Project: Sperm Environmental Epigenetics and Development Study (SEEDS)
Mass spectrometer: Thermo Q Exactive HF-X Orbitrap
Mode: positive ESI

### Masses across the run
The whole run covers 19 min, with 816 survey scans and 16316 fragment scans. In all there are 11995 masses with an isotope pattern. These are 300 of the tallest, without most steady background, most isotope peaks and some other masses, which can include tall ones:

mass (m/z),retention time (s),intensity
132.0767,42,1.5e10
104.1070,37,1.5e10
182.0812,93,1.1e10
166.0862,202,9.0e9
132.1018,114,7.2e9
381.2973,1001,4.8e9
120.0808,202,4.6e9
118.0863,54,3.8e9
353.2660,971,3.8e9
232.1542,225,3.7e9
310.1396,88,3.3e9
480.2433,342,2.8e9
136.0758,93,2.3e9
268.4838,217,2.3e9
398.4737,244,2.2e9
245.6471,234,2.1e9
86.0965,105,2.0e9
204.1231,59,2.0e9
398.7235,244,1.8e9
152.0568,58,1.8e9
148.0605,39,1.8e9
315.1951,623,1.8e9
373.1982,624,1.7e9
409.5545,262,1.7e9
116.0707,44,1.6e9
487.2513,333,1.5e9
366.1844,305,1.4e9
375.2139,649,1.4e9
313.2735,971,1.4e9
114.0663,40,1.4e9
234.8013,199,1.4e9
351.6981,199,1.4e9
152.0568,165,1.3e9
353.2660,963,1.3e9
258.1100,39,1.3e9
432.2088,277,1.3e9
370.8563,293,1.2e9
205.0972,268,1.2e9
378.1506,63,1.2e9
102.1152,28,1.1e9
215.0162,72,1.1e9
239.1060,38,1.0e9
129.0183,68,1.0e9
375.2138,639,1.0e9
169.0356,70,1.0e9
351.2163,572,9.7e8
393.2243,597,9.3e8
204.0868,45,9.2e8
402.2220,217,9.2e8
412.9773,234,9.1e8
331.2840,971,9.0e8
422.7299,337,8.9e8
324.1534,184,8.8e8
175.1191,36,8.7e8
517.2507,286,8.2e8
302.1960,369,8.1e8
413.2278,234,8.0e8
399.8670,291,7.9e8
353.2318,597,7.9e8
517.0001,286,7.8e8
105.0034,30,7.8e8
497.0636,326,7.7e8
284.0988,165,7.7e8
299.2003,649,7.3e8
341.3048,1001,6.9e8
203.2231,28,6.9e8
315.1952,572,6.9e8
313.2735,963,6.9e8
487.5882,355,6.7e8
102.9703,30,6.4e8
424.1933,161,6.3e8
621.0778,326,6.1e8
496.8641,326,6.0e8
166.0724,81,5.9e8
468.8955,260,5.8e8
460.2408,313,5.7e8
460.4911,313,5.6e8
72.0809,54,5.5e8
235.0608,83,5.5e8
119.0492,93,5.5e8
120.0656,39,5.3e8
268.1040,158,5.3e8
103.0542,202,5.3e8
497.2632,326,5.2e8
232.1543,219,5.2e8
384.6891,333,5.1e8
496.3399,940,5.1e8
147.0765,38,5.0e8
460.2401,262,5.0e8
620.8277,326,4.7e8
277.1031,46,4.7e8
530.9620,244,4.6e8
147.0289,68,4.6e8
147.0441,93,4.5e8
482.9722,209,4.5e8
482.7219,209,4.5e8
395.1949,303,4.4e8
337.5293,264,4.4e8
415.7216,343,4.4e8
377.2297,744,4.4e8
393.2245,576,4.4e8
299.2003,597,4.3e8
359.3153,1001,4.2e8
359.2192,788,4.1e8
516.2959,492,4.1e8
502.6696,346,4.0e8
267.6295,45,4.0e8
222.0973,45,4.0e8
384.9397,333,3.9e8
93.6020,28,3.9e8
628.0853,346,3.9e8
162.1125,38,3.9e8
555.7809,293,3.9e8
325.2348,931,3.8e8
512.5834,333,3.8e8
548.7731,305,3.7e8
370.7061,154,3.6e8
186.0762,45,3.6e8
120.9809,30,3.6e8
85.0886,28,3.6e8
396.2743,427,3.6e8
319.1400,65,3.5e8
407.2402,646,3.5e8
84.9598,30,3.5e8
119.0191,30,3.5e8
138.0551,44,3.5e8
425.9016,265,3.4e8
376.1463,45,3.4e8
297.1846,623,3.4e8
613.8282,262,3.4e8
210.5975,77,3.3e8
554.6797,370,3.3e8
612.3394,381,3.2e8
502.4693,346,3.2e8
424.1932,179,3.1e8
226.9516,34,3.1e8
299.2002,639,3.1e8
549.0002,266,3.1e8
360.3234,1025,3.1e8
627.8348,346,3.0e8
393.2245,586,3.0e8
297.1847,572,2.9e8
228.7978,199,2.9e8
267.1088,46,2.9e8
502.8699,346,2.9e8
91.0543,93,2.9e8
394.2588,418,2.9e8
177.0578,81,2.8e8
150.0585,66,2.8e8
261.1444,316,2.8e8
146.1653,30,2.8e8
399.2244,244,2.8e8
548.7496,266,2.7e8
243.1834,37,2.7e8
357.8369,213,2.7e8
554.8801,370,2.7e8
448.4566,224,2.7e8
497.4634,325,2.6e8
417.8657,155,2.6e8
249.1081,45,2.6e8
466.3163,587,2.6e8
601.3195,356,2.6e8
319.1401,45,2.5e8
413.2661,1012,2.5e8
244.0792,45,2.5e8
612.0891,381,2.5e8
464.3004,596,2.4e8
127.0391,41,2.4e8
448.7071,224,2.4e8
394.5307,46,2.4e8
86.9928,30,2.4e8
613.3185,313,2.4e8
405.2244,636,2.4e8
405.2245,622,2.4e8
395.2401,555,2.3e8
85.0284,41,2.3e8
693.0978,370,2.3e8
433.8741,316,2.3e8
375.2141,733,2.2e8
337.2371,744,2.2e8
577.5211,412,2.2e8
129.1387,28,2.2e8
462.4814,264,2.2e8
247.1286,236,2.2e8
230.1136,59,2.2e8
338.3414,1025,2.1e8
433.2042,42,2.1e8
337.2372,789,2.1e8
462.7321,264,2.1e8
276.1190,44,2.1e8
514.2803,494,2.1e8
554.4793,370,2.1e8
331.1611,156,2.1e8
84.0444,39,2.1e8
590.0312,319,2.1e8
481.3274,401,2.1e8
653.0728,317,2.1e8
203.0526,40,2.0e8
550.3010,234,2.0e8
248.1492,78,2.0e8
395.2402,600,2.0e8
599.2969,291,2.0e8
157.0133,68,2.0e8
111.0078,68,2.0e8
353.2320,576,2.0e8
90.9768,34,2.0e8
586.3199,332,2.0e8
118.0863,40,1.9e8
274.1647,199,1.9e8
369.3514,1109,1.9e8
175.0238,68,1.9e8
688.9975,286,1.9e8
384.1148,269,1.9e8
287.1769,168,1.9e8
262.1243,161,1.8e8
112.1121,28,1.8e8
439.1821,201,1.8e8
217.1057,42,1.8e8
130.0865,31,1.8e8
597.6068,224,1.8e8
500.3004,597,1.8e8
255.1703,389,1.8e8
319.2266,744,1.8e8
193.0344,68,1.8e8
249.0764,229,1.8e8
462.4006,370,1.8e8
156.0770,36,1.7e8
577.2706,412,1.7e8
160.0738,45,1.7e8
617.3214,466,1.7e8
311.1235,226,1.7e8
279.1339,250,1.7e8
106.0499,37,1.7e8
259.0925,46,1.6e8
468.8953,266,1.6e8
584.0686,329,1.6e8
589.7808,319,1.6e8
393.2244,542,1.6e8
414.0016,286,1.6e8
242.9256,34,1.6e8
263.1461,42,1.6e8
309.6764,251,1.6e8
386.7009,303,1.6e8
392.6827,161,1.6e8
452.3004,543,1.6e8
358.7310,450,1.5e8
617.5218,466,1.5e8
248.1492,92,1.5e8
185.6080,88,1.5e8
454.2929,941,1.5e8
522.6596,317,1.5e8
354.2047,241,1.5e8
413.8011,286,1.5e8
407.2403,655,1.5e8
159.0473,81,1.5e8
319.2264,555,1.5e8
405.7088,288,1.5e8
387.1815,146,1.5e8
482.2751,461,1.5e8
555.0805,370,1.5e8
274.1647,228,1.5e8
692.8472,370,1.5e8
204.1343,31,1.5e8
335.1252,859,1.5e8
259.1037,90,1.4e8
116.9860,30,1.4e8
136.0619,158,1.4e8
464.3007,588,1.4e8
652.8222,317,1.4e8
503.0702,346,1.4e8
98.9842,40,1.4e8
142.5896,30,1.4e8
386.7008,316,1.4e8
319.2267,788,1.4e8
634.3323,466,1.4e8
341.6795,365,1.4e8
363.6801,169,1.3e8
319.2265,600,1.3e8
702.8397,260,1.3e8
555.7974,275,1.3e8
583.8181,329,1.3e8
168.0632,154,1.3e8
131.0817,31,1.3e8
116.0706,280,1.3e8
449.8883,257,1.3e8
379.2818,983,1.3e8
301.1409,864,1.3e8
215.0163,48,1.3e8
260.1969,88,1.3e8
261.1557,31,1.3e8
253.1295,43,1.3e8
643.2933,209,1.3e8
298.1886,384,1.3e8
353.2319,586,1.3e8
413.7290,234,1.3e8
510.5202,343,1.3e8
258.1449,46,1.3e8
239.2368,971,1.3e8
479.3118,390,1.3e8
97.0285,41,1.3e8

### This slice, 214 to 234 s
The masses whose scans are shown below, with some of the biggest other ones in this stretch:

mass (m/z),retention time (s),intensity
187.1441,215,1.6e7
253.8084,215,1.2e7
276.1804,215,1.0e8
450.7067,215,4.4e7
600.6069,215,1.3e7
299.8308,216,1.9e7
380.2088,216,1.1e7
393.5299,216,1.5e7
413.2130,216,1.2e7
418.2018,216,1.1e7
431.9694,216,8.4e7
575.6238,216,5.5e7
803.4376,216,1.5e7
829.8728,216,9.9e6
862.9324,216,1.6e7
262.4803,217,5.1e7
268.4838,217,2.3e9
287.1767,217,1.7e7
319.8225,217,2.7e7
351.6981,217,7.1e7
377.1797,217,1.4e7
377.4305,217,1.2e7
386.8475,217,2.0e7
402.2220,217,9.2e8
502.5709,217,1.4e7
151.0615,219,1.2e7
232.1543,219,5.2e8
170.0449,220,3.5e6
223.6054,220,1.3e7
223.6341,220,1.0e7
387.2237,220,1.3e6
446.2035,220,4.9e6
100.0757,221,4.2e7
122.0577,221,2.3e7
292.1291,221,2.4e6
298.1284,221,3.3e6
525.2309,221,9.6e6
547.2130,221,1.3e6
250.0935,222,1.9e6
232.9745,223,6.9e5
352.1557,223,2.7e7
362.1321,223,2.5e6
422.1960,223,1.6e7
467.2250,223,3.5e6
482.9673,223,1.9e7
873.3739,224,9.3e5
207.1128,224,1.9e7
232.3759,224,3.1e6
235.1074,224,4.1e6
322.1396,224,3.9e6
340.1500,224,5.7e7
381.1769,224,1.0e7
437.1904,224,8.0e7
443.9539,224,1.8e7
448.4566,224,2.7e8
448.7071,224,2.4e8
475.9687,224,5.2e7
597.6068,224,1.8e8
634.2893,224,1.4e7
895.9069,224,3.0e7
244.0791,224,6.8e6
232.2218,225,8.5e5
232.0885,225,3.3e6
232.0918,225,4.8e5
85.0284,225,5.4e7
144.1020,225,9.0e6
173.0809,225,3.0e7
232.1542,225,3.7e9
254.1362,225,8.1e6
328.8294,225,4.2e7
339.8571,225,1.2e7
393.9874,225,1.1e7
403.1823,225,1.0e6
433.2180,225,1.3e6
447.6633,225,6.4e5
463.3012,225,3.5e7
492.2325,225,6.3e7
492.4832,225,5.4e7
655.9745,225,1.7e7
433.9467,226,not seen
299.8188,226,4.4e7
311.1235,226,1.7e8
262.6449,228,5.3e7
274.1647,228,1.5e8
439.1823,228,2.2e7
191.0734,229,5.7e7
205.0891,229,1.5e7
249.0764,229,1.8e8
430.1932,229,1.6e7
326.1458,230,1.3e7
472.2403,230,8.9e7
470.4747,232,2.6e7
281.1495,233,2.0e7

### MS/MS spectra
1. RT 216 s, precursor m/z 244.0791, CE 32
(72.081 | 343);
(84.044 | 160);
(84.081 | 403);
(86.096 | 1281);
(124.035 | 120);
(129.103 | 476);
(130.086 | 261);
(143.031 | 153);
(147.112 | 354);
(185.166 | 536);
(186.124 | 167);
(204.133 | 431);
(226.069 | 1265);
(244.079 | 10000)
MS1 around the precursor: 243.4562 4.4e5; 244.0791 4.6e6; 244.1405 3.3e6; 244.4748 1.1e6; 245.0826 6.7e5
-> C8H15NNaO6+; most likely C8H15NO6 as [M+Na]+. No structure assigned. Likely class: Organooxygen compounds. This scan alone may not settle the call. The spectrum may be mixed.
Peak formulas, by exact mass: m/z 244.079 precursor; m/z 226.069 C8H13NNaO5+ loss of H2O; m/z 130.086 C6H12NO2+ loss of C2H3NaO4; m/z 86.096 C5H12N+ loss of C3H3NaO6; m/z 84.081 C5H10N+ loss of C3H5NaO6; m/z 84.044 C4H6NO+ loss of C4H9NaO5; m/z 72.081 C4H10N+ loss of C4H5NaO6

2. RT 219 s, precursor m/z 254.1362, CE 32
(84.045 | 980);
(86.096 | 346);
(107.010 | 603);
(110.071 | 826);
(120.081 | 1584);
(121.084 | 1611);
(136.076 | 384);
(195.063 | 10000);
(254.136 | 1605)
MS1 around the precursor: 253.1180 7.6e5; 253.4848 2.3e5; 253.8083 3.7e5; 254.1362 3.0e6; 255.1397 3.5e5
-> Ion formula probably C11H21NNaO4+.
Peak formulas, by exact mass: m/z 254.136 precursor; m/z 195.063 C8H12NaO4+ loss of C3H9N; m/z 120.081 C8H10N+; m/z 107.010 C4H4NaO2+ loss of C7H17NO2; m/z 84.045 C4H6NO+ loss of C7H15NaO3

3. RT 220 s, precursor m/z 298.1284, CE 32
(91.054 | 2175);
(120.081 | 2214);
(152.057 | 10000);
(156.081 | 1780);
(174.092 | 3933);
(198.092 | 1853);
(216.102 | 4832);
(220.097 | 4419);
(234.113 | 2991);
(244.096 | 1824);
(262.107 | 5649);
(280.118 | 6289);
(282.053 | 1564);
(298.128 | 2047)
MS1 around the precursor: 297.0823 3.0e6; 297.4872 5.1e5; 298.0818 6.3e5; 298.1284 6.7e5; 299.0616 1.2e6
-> C14H20NO6+; most likely C14H19NO6 as [M+H]+. No structure assigned. Likely class: Carboxylic acids and derivatives. The spectrum may be mixed.
Peak formulas, by exact mass: m/z 298.128 precursor; m/z 280.118 C14H18NO5+ loss of H2O; m/z 262.107 C14H16NO4+ loss of 2 H2O; m/z 244.096 C14H14NO3+ loss of 3 H2O; m/z 234.113 C13H16NO3+ loss of CH2O2 + H2O; m/z 220.097 C12H14NO3+ loss of C2H6O3; m/z 216.102 C13H14NO2+; m/z 198.092 C13H12NO+; m/z 174.092 C11H12NO+ loss of C3H8O5; m/z 156.081 C11H10N+; m/z 120.081 C8H10N+ loss of C6H10O6; m/z 91.054 C7H7+
Candidates for C14H19NO6 [M+H]+, with the chance of each: O=C(O)C(Cc1ccccc1)NCC(=O)C(O)C(O)CO: 0.09; O=CC(NC(Cc1ccccc1)C(=O)O)C(O)C(O)CO (in silico): 0.07; other: 0.84

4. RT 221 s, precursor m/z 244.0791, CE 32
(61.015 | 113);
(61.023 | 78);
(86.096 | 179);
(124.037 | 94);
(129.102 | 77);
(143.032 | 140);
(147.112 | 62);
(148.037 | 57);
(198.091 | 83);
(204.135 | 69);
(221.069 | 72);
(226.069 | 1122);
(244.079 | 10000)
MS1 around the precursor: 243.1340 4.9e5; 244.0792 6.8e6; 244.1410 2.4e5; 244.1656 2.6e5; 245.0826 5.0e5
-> [M+Na]+ of C8H15NO6; best candidate, uncertain: N-Acetyl-D-Mannosamine, CC(=O)NC(C=O)C(O)C(O)C(O)CO. Likely class: Organooxygen compounds.
Peak formulas, by exact mass: m/z 244.079 precursor; m/z 226.069 C8H13NNaO5+ loss of H2O; m/z 143.032 C4H8NaO4+ loss of C4H7NO2; m/z 124.037 C4H7NNaO2+ loss of C4H8O4; m/z 86.096 C5H12N+ loss of C3H3NaO6
Candidates for C8H15NO6 [M+Na]+, with the chance of each: N-Acetyl-D-Mannosamine, CC(=O)NC(C=O)C(O)C(O)C(O)CO: 0.67; N-acetylglucosamine, CC(=O)NC1C(O)OC(CO)C(O)C1O: 0.07; other: 0.26

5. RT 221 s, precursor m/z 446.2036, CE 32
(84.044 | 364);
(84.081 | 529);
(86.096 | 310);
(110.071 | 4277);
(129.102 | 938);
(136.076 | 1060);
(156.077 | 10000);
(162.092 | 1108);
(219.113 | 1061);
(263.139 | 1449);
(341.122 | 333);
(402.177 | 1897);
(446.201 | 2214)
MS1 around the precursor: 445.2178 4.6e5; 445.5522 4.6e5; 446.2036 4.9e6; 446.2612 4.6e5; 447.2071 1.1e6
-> Ion formula probably C21H28N5O6+.
Peak formulas, by exact mass: m/z 446.201 precursor; m/z 402.177 C19H24N5O5+ loss of C2H4O; m/z 263.139 C14H19N2O3+ loss of C7H9N3O3; m/z 219.113 C12H15N2O2+; m/z 162.092 C10H12NO+; m/z 156.077 C6H10N3O2+; m/z 136.076 C8H10NO+; m/z 129.102 C6H13N2O+; m/z 110.071 C5H8N3+; m/z 84.081 C5H10N+

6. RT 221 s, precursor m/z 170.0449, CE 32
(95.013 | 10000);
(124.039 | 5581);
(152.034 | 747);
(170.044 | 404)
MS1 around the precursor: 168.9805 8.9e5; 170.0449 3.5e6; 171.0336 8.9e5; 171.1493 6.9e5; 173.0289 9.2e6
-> Best structure, with high confidence: N-(2-furoyl)glycine, O=C(O)CNC(=O)c1ccco1 (C7H7NO4, [M+H]+). Likely class: Carboxylic acids and derivatives.
Peak formulas, by exact mass: m/z 170.044 precursor; m/z 152.034 C7H6NO3+ loss of H2O; m/z 124.039 C6H6NO2+ loss of CH2O2; m/z 95.013 C5H3O2+ from *C(=O)c1ccco1
Candidates for C7H7NO4 [M+H]+, with the chance of each: N-(2-furoyl)glycine, O=C(O)CNC(=O)c1ccco1: 0.96; other: 0.04

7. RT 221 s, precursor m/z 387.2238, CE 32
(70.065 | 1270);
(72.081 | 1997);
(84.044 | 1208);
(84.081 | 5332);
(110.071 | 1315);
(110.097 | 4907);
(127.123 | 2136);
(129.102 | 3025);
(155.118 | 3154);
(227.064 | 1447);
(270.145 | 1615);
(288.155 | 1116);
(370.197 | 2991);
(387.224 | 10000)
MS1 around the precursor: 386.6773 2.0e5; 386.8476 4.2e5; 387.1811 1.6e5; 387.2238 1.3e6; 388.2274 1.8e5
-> Ion formula probably C17H31N4O6+.
Peak formulas, by exact mass: m/z 387.224 precursor; m/z 370.197 C17H28N3O6+ loss of NH3; m/z 288.155 C12H22N3O5+ loss of C5H9NO; m/z 270.145 C12H20N3O4+ loss of C5H11NO2; m/z 155.118 C8H15N2O+; m/z 129.102 C6H13N2O+; m/z 127.123 C7H15N2+; m/z 110.097 C7H12N+; m/z 110.071 C5H8N3+; m/z 84.081 C5H10N+; m/z 84.044 C4H6NO+; m/z 72.081 C4H10N+; m/z 70.065 C4H8N+

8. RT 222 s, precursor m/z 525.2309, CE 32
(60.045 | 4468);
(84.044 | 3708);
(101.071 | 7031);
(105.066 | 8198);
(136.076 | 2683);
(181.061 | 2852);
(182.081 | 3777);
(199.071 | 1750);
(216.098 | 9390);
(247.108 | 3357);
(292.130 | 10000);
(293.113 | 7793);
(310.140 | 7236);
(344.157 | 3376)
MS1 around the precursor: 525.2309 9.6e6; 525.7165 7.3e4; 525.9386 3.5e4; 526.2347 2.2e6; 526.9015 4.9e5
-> C22H33N6O9+; most likely C22H32N6O9 as [M+H]+. No structure assigned. Likely class: Polypeptides.
Peak formulas, by exact mass: m/z 344.157 C13H22N5O6+ loss of C9H11NO3; m/z 310.140 C14H20N3O5+; m/z 293.113 C14H17N2O5+; m/z 292.130 C14H18N3O4+; m/z 247.108 C13H15N2O3+; m/z 216.098 C8H14N3O4+; m/z 199.071 C8H11N2O4+; m/z 182.081 C9H12NO3+; m/z 181.061 C8H9N2O3+; m/z 136.076 C8H10NO+; m/z 105.066 C3H9N2O2+; m/z 101.071 C4H9N2O+; m/z 84.044 C4H6NO+; m/z 60.045 C2H6NO+
Candidates for C22H32N6O9 [M+H]+, with the chance of each: NC(=O)CCC(NC(=O)C(N)CO)C(=O)NC(CCC(N)=O)C(=O)NC(Cc1ccc(O)cc1)C(=O)O (in silico): 0.21; other: 0.79

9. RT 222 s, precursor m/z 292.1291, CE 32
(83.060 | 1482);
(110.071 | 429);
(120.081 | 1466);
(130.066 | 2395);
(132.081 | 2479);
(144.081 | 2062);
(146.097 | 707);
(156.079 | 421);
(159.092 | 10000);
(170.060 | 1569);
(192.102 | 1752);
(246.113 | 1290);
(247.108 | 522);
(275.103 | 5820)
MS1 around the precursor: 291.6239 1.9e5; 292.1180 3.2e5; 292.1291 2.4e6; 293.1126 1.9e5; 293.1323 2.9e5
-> Comes out with scan 8, whose fragments include this mass, so it may be a piece broken off in the ion source. Without that clue: Level 3: related to the [M+H]+ ion of a known compound, CC(C)(NC(=O)C(N)Cc1c[nH]c2ccccc12)C(=O)O, with +O -CH2 (+1.9793 Da). 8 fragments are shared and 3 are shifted. That gives C14H17N3O4 ([M+H]+). The formula is firmer than the structure.
Peak formulas, by exact mass: m/z 275.103 C14H15N2O4+ loss of NH3; m/z 247.108 C13H15N2O3+ loss of CH3NO; m/z 170.060 C11H8NO+ loss of C3H10N2O3; m/z 159.092 C10H11N2+ loss of C4H7NO4; m/z 144.081 C10H10N+ loss of C4H8N2O4; m/z 132.081 C9H10N+ loss of C5H8N2O4; m/z 130.066 C9H8N+ loss of C5H10N2O4

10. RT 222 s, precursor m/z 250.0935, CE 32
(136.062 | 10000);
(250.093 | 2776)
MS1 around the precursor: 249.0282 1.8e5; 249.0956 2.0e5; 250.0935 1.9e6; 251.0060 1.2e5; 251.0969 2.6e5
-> Ion formula probably C10H12N5O3+.
Peak formulas, by exact mass: m/z 250.093 precursor; m/z 136.062 C5H6N5+ loss of C5H6O3

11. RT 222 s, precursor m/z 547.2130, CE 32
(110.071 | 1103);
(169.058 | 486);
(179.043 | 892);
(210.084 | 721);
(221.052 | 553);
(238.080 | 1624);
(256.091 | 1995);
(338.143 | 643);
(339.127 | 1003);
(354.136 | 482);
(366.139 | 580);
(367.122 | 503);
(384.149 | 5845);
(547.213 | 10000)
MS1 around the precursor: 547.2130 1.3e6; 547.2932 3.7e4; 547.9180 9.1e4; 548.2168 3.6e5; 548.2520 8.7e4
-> Appears at about the same time as scan 8, and together they fit one molecule, C22H32N6O9, as [M+H]+ there and [M+Na]+ here. The ion is then C22H32N6NaO9+.
Peak formulas, by exact mass: m/z 547.213 precursor; m/z 384.149 C13H23N5NaO7+ loss of C9H9NO2; m/z 366.139 C13H21N5NaO6+ loss of C9H11NO3; m/z 256.091 C8H15N3NaO5+; m/z 238.080 C8H13N3NaO4+; m/z 221.052 C5H9N4O6+; m/z 179.043 C6H8N2NaO3+; m/z 169.058 C5H10N2NaO3+; m/z 110.071 C5H8N3+

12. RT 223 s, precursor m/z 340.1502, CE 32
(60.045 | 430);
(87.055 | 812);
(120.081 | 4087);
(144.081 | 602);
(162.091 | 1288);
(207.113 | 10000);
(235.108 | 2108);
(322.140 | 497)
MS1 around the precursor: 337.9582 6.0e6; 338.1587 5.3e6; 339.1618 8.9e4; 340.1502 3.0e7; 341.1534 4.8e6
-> [M+H]+ of C15H21N3O6; a weak lead is Ser-Phe-Ser, NC(CO)C(=O)NC(Cc1ccccc1)C(=O)NC(CO)C(=O)O or something close to it. Likely class: Polypeptides.
Peak formulas, by exact mass: m/z 322.140 C15H20N3O5+ loss of H2O; m/z 235.108 C12H15N2O3+ loss of C3H7NO3; m/z 207.113 C11H15N2O2+ loss of C4H7NO4; m/z 162.091 C10H12NO+ loss of C5H10N2O5; m/z 144.081 C10H10N+ loss of C5H12N2O6; m/z 120.081 C8H10N+; m/z 87.055 C3H7N2O+; m/z 60.045 C2H6NO+

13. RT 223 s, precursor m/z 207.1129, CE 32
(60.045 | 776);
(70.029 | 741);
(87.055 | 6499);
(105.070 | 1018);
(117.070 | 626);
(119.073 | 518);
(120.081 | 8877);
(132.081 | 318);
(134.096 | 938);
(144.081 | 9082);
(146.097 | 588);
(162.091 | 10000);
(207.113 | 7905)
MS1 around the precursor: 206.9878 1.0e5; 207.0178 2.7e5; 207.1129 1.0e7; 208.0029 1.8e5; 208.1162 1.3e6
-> Elutes with scan 12, whose fragments include this mass, so it may be a piece broken off in the ion source. Going by this scan only: Ion formula C11H15N2O2+; adduct and structure open. Possibly formed in the source.
Peak formulas, by exact mass: m/z 207.113 precursor; m/z 162.091 C10H12NO+ loss of CH3NO; m/z 146.097 C10H12N+ loss of CH3NO2; m/z 144.081 C10H10N+ loss of CH5NO2; m/z 134.096 C9H12N+ loss of C2H3NO2; m/z 120.081 C8H10N+ loss of C3H5NO2; m/z 117.070 C9H9+ loss of C2H6N2O2; m/z 105.070 C8H9+ loss of C3H6N2O2; m/z 87.055 C3H7N2O+ loss of C8H8O; m/z 70.029 C3H4NO+ loss of C8H11NO; m/z 60.045 C2H6NO+ loss of C9H9NO

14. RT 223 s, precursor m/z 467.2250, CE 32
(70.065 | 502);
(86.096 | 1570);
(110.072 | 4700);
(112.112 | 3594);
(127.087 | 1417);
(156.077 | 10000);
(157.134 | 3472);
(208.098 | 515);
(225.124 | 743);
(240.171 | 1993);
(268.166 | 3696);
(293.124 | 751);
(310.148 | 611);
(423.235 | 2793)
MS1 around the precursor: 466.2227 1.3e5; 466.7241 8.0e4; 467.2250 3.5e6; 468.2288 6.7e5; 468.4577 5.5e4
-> Mass differences fit CO2 to 423.235. By mass alone: 157.134 C8H17N2O+, 156.077 C6H10N3O2+, 127.087 C6H11N2O+, 112.112 C7H14N+, 86.096 C5H12N+, 70.065 C4H8N+. Ranked ion formulas (unconfirmed): C20H31N6O7+, score 0.32.

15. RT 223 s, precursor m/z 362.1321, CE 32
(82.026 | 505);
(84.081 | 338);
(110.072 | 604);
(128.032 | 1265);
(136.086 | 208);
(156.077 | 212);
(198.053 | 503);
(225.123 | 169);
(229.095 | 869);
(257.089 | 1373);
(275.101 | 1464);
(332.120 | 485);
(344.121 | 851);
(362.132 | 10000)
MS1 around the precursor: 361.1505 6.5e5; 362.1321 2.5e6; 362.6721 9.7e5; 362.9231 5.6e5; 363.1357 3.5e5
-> Appears at about the same time as scan 12, and together they fit one molecule, C15H21N3O6, as [M+H]+ there and [M+Na]+ here. [M+Na]+ of C15H21N3O6; a weak lead is Ser-Phe-Ser, NC(CO)C(=O)NC(Cc1ccccc1)C(=O)NC(CO)C(=O)O or something close to it. Likely class: Polypeptides.
Peak formulas, by exact mass: m/z 362.132 precursor; m/z 344.121 C15H19N3NaO5+ loss of H2O; m/z 275.101 C12H16N2NaO4+ loss of C3H5NO2; m/z 257.089 C12H14N2NaO3+ loss of C3H7NO3; m/z 229.095 C11H14N2NaO2+ loss of C4H7NO4; m/z 225.123 C11H17N2O3+ loss of C4H4NNaO3; m/z 198.053 C10H9NNaO2+ loss of C5H12N2O4; m/z 156.077 C6H10N3O2+; m/z 136.086 C7H10N3+; m/z 128.032 C3H7NNaO3+; m/z 110.072 C5H8N3+; m/z 84.081 C5H10N+; m/z 82.026 C2H5NNaO+

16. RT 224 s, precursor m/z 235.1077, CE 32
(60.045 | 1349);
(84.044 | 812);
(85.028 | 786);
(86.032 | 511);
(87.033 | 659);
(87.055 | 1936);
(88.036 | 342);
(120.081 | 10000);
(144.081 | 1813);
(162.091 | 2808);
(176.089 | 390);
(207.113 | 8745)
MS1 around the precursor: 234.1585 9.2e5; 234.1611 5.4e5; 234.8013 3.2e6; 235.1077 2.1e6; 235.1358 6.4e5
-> Elutes with scan 12, which has this ion among its fragments, so it may be a piece broken off in the ion source. Without that clue: Ion formula C12H15N2O3+; adduct and structure open. Likely class: Carboxylic acids and derivatives. Possibly formed in the source.
Peak formulas, by exact mass: m/z 207.113 C11H15N2O2+ loss of CO; m/z 162.091 C10H12NO+ loss of C2H3NO2; m/z 144.081 C10H10N+ loss of C2H5NO3; m/z 120.081 C8H10N+ loss of C4H5NO3; m/z 87.055 C3H7N2O+ loss of C9H8O2; m/z 85.028 C4H5O2+ loss of C8H10N2O; m/z 84.044 C4H6NO+ loss of C8H9NO2; m/z 60.045 C2H6NO+ loss of C10H9NO2

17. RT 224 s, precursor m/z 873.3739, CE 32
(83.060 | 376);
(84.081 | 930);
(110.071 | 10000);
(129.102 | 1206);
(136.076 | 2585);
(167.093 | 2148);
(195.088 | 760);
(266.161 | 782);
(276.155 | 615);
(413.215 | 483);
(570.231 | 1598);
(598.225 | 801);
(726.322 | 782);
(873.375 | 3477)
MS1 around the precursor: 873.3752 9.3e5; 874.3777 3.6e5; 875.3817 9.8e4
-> By mass alone: 167.093 C7H11N4O+, 136.076 C8H10NO+, 129.102 C6H13N2O+, 110.071 C5H8N3+, 84.081 C5H10N+.

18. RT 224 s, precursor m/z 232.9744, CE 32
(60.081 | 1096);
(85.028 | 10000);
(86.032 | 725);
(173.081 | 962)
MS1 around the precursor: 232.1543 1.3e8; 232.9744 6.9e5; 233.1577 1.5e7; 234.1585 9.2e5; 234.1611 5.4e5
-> Unknown. The spectrum may be mixed.

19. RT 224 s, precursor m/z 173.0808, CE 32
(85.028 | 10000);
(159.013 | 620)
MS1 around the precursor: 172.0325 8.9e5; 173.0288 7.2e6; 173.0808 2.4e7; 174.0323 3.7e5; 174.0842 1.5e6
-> Ion formula C8H13O4+; adduct and structure open. Possibly formed in the source.
Peak formulas, by exact mass: m/z 85.028 C4H5O2+ loss of C4H8O2

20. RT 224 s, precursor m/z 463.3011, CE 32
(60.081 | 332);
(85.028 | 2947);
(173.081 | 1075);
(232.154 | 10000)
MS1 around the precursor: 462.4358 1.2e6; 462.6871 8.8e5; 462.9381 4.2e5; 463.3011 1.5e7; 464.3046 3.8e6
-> Appears at about the same time as scan 2, and together they fit one molecule, C11H21NO4, as [M+Na]+ there and [2M+H]+ here. The ion is then C22H43N2O8+.
Peak formulas, by exact mass: m/z 232.154 C11H22NO4+; m/z 173.081 C8H13O4+; m/z 85.028 C4H5O2+

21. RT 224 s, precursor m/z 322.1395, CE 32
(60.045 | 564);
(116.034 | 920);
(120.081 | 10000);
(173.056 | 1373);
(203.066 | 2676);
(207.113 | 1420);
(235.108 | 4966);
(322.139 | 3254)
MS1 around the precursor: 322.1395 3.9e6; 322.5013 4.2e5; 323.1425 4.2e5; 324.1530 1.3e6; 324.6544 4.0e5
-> Elutes with scan 12, and together they fit one molecule, C15H21N3O6, as [M+H]+ there and [M+H-H2O]+ here. So this ion is probably C15H20N3O5+.
Peak formulas, by exact mass: m/z 322.139 precursor; m/z 235.108 C12H15N2O3+ loss of C3H5NO2; m/z 207.113 C11H15N2O2+ loss of C4H5NO3; m/z 203.066 C7H11N2O5+ loss of C8H9N; m/z 173.056 C6H9N2O4+ loss of C9H11NO; m/z 120.081 C8H10N+; m/z 116.034 C4H6NO3+; m/z 60.045 C2H6NO+

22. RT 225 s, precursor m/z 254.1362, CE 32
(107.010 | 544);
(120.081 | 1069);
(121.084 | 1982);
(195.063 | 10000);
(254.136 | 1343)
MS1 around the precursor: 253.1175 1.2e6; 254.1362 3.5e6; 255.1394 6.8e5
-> Ion formula probably C11H21NNaO4+.
Peak formulas, by exact mass: m/z 254.136 precursor; m/z 195.063 C8H12NaO4+ loss of C3H9N; m/z 120.081 C8H10N+; m/z 107.010 C4H4NaO2+ loss of C7H17NO2

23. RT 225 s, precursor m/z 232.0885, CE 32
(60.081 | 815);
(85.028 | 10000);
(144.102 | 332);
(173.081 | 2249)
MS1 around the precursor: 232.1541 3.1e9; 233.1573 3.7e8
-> Unknown. The spectrum may be mixed.

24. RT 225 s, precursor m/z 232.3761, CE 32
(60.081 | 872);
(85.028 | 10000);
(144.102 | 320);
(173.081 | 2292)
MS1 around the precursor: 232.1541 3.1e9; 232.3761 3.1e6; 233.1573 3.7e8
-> No confident match or formula. The spectrum may be mixed.

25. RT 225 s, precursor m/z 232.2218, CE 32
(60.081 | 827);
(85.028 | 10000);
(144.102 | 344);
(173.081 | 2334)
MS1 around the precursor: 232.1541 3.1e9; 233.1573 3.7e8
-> No confident match or formula. The spectrum may be mixed.

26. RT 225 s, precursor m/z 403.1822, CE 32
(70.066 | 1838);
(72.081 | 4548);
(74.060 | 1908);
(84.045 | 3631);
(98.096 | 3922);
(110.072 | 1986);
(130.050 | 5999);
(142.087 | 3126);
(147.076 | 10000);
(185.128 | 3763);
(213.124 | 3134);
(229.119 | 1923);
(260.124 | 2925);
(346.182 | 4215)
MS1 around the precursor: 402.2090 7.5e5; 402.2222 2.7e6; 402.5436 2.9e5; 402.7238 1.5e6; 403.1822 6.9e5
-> C16H27N4O8+; most likely C16H26N4O8 as [M+H]+. No structure assigned.
Peak formulas, by exact mass: m/z 260.124 C10H18N3O5+ loss of C6H9NO3; m/z 229.119 C10H17N2O4+ loss of C6H10N2O4; m/z 213.124 C10H17N2O3+ loss of C6H10N2O5; m/z 185.128 C9H17N2O2+; m/z 147.076 C5H11N2O3+; m/z 142.087 C7H12NO2+; m/z 130.050 C5H8NO3+; m/z 110.072 C5H8N3+; m/z 98.096 C6H12N+; m/z 84.045 C4H6NO+; m/z 74.060 C3H8NO+; m/z 72.081 C4H10N+; m/z 70.066 C4H8N+

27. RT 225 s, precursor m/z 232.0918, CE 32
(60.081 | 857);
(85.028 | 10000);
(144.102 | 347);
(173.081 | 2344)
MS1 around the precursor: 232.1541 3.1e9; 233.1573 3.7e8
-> By mass alone: 85.028 C4H5O2+, 60.081 C3H10N+. The spectrum may be mixed.

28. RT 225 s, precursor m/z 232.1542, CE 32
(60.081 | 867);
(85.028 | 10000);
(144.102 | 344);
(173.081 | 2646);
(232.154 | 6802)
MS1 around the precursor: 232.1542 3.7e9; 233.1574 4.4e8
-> Appears at about the same time as scan 2, and together they fit one molecule, C11H21NO4, as [M+Na]+ there and [M+H]+ here. Without that clue: [M]+ of CAR 4:0, C11H22NO4; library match, given at the level the spectrum supports. Branching and the place of the chain on the backbone are not determined. Compound class: acylcarnitine.
Peak formulas, by exact mass: m/z 232.154 precursor; m/z 173.081 C8H13O4+ loss of C3H9N; m/z 144.102 C7H14NO2+ loss of C4H8O2; m/z 85.028 C4H5O2+ loss of C7H17NO2; m/z 60.081 C3H10N+ loss of C8H12O4

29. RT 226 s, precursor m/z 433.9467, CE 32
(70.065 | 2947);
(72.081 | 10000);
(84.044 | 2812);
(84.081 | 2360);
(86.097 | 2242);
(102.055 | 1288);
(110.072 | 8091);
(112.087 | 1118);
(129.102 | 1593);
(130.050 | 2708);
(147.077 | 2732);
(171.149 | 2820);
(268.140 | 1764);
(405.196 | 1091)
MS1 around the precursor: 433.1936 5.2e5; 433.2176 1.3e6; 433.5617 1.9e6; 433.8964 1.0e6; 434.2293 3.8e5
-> By mass alone: 147.077 C5H11N2O3+, 130.050 C5H8NO3+, 129.102 C6H13N2O+, 112.087 C5H10N3+, 110.072 C5H8N3+, 102.055 C4H8NO2+, 86.097 C5H12N+, 84.081 C5H10N+, 84.044 C4H6NO+, 72.081 C4H10N+, 70.065 C4H8N+.

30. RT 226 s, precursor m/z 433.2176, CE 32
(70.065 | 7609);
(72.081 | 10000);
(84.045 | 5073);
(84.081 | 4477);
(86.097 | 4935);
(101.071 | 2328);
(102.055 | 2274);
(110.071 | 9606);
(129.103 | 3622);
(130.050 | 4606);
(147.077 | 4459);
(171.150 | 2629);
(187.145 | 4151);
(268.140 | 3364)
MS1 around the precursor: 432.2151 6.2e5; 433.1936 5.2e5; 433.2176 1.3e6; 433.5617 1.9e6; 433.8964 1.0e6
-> By mass alone: 171.150 C9H19N2O+, 147.077 C5H11N2O3+, 130.050 C5H8NO3+, 110.071 C5H8N3+, 102.055 C4H8NO2+, 101.071 C4H9N2O+, 86.097 C5H12N+, 84.081 C5H10N+, 84.045 C4H6NO+, 72.081 C4H10N+, 70.065 C4H8N+. The spectrum may be mixed.

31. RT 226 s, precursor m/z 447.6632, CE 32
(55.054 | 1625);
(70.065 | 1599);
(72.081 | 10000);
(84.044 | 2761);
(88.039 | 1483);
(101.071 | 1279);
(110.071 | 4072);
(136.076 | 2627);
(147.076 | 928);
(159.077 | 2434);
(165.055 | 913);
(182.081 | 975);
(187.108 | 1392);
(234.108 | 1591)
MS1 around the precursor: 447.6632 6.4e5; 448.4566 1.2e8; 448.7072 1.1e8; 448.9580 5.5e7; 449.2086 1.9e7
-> By mass alone: 159.077 C6H11N2O3+, 147.076 C5H11N2O3+, 136.076 C8H10NO+, 110.071 C5H8N3+, 101.071 C4H9N2O+, 88.039 C3H6NO2+, 84.044 C4H6NO+, 72.081 C4H10N+, 70.065 C4H8N+, 55.054 C4H7+. The spectrum may be mixed.

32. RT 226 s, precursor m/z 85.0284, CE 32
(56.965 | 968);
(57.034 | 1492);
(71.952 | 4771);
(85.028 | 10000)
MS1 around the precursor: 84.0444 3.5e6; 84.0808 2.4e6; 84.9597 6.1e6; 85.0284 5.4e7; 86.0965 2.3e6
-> Comes out with scan 28, which has this ion among its fragments, so it may be a piece broken off in the ion source. From this scan alone: Ion formula probably C4H5O2+. Another ion of the same compound would help confirm this.

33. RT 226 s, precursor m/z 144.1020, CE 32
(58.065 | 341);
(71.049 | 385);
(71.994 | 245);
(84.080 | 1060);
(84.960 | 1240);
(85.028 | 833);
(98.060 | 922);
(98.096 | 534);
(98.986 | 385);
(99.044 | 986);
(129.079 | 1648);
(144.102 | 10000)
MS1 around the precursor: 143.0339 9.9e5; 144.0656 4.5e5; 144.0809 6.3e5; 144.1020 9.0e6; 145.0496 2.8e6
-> Ion formula C7H14NO2+; adduct and structure open.
Peak formulas, by exact mass: m/z 144.102 precursor; m/z 99.044 C5H7O2+ loss of C2H7N; m/z 98.096 C6H12N+ loss of CH2O2; m/z 98.060 C5H8NO+ loss of C2H6O; m/z 85.028 C4H5O2+ loss of C3H9N; m/z 84.080 C5H10N+ loss of C2H4O2; m/z 71.049 C4H7O+ loss of C3H7NO; m/z 58.065 C3H8N+ loss of C4H6O2

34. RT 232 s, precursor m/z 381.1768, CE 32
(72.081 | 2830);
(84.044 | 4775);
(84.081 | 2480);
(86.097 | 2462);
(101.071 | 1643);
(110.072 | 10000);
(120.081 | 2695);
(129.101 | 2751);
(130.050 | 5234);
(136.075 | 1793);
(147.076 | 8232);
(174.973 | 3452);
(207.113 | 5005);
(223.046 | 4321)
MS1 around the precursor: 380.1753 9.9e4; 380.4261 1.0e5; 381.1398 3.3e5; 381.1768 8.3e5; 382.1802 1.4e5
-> [M+H]+ of C17H24N4O6; a weak lead is Tyr-Ala-Gln, CC(NC(=O)C(N)Cc1ccc(O)cc1)C(=O)NC(CCC(N)=O)C(=O)O or something close to it.
Peak formulas, by exact mass: m/z 223.046 C8H7N4O4+ loss of C9H18O2; m/z 207.113 C11H15N2O2+ loss of C6H10N2O4; m/z 147.076 C5H11N2O3+; m/z 136.075 C8H10NO+; m/z 130.050 C5H8NO3+; m/z 129.101 C6H13N2O+; m/z 120.081 C8H10N+; m/z 110.072 C5H8N3+; m/z 101.071 C4H9N2O+; m/z 86.097 C5H12N+; m/z 84.081 C5H10N+; m/z 84.044 C4H6NO+; m/z 72.081 C4H10N+

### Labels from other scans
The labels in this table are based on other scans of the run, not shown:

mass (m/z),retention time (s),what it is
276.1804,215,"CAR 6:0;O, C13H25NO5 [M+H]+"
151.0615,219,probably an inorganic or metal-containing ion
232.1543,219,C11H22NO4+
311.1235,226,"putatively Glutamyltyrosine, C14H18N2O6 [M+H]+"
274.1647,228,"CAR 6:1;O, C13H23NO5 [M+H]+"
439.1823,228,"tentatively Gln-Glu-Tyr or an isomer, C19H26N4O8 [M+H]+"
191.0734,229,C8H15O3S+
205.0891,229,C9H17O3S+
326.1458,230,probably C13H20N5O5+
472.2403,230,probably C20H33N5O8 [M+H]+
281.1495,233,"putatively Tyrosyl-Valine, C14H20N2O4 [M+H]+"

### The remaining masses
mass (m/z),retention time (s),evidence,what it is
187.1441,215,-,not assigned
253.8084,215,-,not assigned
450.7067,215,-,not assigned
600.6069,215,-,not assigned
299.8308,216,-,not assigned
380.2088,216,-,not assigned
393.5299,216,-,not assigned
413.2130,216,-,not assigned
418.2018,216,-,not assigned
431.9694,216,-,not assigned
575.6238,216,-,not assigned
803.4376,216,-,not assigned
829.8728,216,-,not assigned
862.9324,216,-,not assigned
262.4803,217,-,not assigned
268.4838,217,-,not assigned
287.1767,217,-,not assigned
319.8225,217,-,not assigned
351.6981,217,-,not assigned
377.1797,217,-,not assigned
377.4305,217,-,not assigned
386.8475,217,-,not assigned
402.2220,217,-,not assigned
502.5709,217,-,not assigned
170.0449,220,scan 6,"N-(2-furoyl)glycine, C7H7NO4 [M+H]+"
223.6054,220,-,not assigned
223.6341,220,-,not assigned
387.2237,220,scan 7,tentatively C17H31N4O6+
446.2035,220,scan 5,tentatively C21H28N5O6+
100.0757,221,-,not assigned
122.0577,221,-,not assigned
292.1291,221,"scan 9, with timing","C14H18N3O4+, probably an in-source fragment of the molecule that gives 525.2309 (C22H32N6O9)"
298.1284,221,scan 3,probably C14H19NO6 [M+H]+ (the spectrum may be mixed)
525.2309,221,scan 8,probably C22H32N6O9 [M+H]+
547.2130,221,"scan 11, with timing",probably [M+Na]+ of the molecule that gives 525.2309 (C22H32N6O9)
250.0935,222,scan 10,tentatively C10H12N5O3+
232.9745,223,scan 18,not assigned
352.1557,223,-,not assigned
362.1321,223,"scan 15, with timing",probably [M+Na]+ of the molecule that gives 340.1500 (tentatively Ser-Phe-Ser or an isomer)
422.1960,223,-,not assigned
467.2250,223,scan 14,not assigned
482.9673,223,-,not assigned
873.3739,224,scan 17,not assigned
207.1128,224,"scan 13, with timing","C11H15N2O2+, probably an in-source fragment of the molecule that gives 340.1500 (tentatively Ser-Phe-Ser or an isomer)"
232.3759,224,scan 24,not assigned
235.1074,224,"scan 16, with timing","C12H15N2O3+, probably an in-source fragment of the molecule that gives 340.1500 (tentatively Ser-Phe-Ser or an isomer)"
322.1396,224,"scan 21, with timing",probably [M+H-H2O]+ of the molecule that gives 340.1500 (tentatively Ser-Phe-Ser or an isomer)
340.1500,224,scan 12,"tentatively Ser-Phe-Ser or an isomer, C15H21N3O6 [M+H]+"
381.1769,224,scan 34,"tentatively Tyr-Ala-Gln or an isomer, C17H24N4O6 [M+H]+"
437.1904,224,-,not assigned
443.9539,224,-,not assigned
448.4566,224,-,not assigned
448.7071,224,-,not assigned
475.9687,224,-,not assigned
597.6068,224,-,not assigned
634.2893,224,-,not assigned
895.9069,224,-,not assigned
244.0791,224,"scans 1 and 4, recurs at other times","tentatively N-Acetyl-D-Mannosamine, C8H15NO6 [M+Na]+ (perhaps background, or a peak's tail)"
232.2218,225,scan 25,not assigned
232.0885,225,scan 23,not assigned
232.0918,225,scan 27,not assigned
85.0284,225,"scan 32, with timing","C4H5O2+, probably an in-source fragment of the molecule that gives 232.1542 (putatively CAR 4:0)"
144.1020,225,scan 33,C7H14NO2+
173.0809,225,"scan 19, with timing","C8H13O4+, probably an in-source fragment of the molecule that gives 232.1542 (putatively CAR 4:0)"
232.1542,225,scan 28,"putatively CAR 4:0, C11H22NO4 [M]+"
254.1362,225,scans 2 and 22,"tentatively C11H21NNaO4+, which with 463.3012 fits [M+Na]+ of C11H21NO4"
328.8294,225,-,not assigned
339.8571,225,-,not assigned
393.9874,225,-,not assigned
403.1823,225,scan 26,probably C16H26N4O8 [M+H]+
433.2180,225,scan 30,not assigned
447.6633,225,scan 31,not assigned
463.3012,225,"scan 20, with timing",probably [2M+H]+ of the molecule that gives 254.1362 (tentatively C11H21NO4)
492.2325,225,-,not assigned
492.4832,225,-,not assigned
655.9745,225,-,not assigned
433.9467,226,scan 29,not assigned
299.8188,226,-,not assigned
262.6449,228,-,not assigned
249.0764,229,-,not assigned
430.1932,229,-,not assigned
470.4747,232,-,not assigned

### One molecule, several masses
- At 221 s, 3 masses probably come from one molecule, C22H32N6O9: 525.2309 [M+H]+, 547.2130 [M+Na]+ and 292.1291 fragment.
- At 224 s, 5 masses probably come from one molecule, tentatively Ser-Phe-Ser or an isomer (C15H21N3O6): 340.1500 [M+H]+, 362.1321 [M+Na]+, 322.1396 [M+H-H2O]+, 207.1128 fragment and 235.1074 fragment.
- At 225 s, 3 masses probably come from one molecule, putatively CAR 4:0 (C11H22NO4): 232.1542 [M]+, 85.0284 fragment and 173.0809 fragment.
- At 225 s, 2 masses probably come from one molecule, C11H21NO4: 254.1362 [M+Na]+ and 463.3012 [2M+H]+.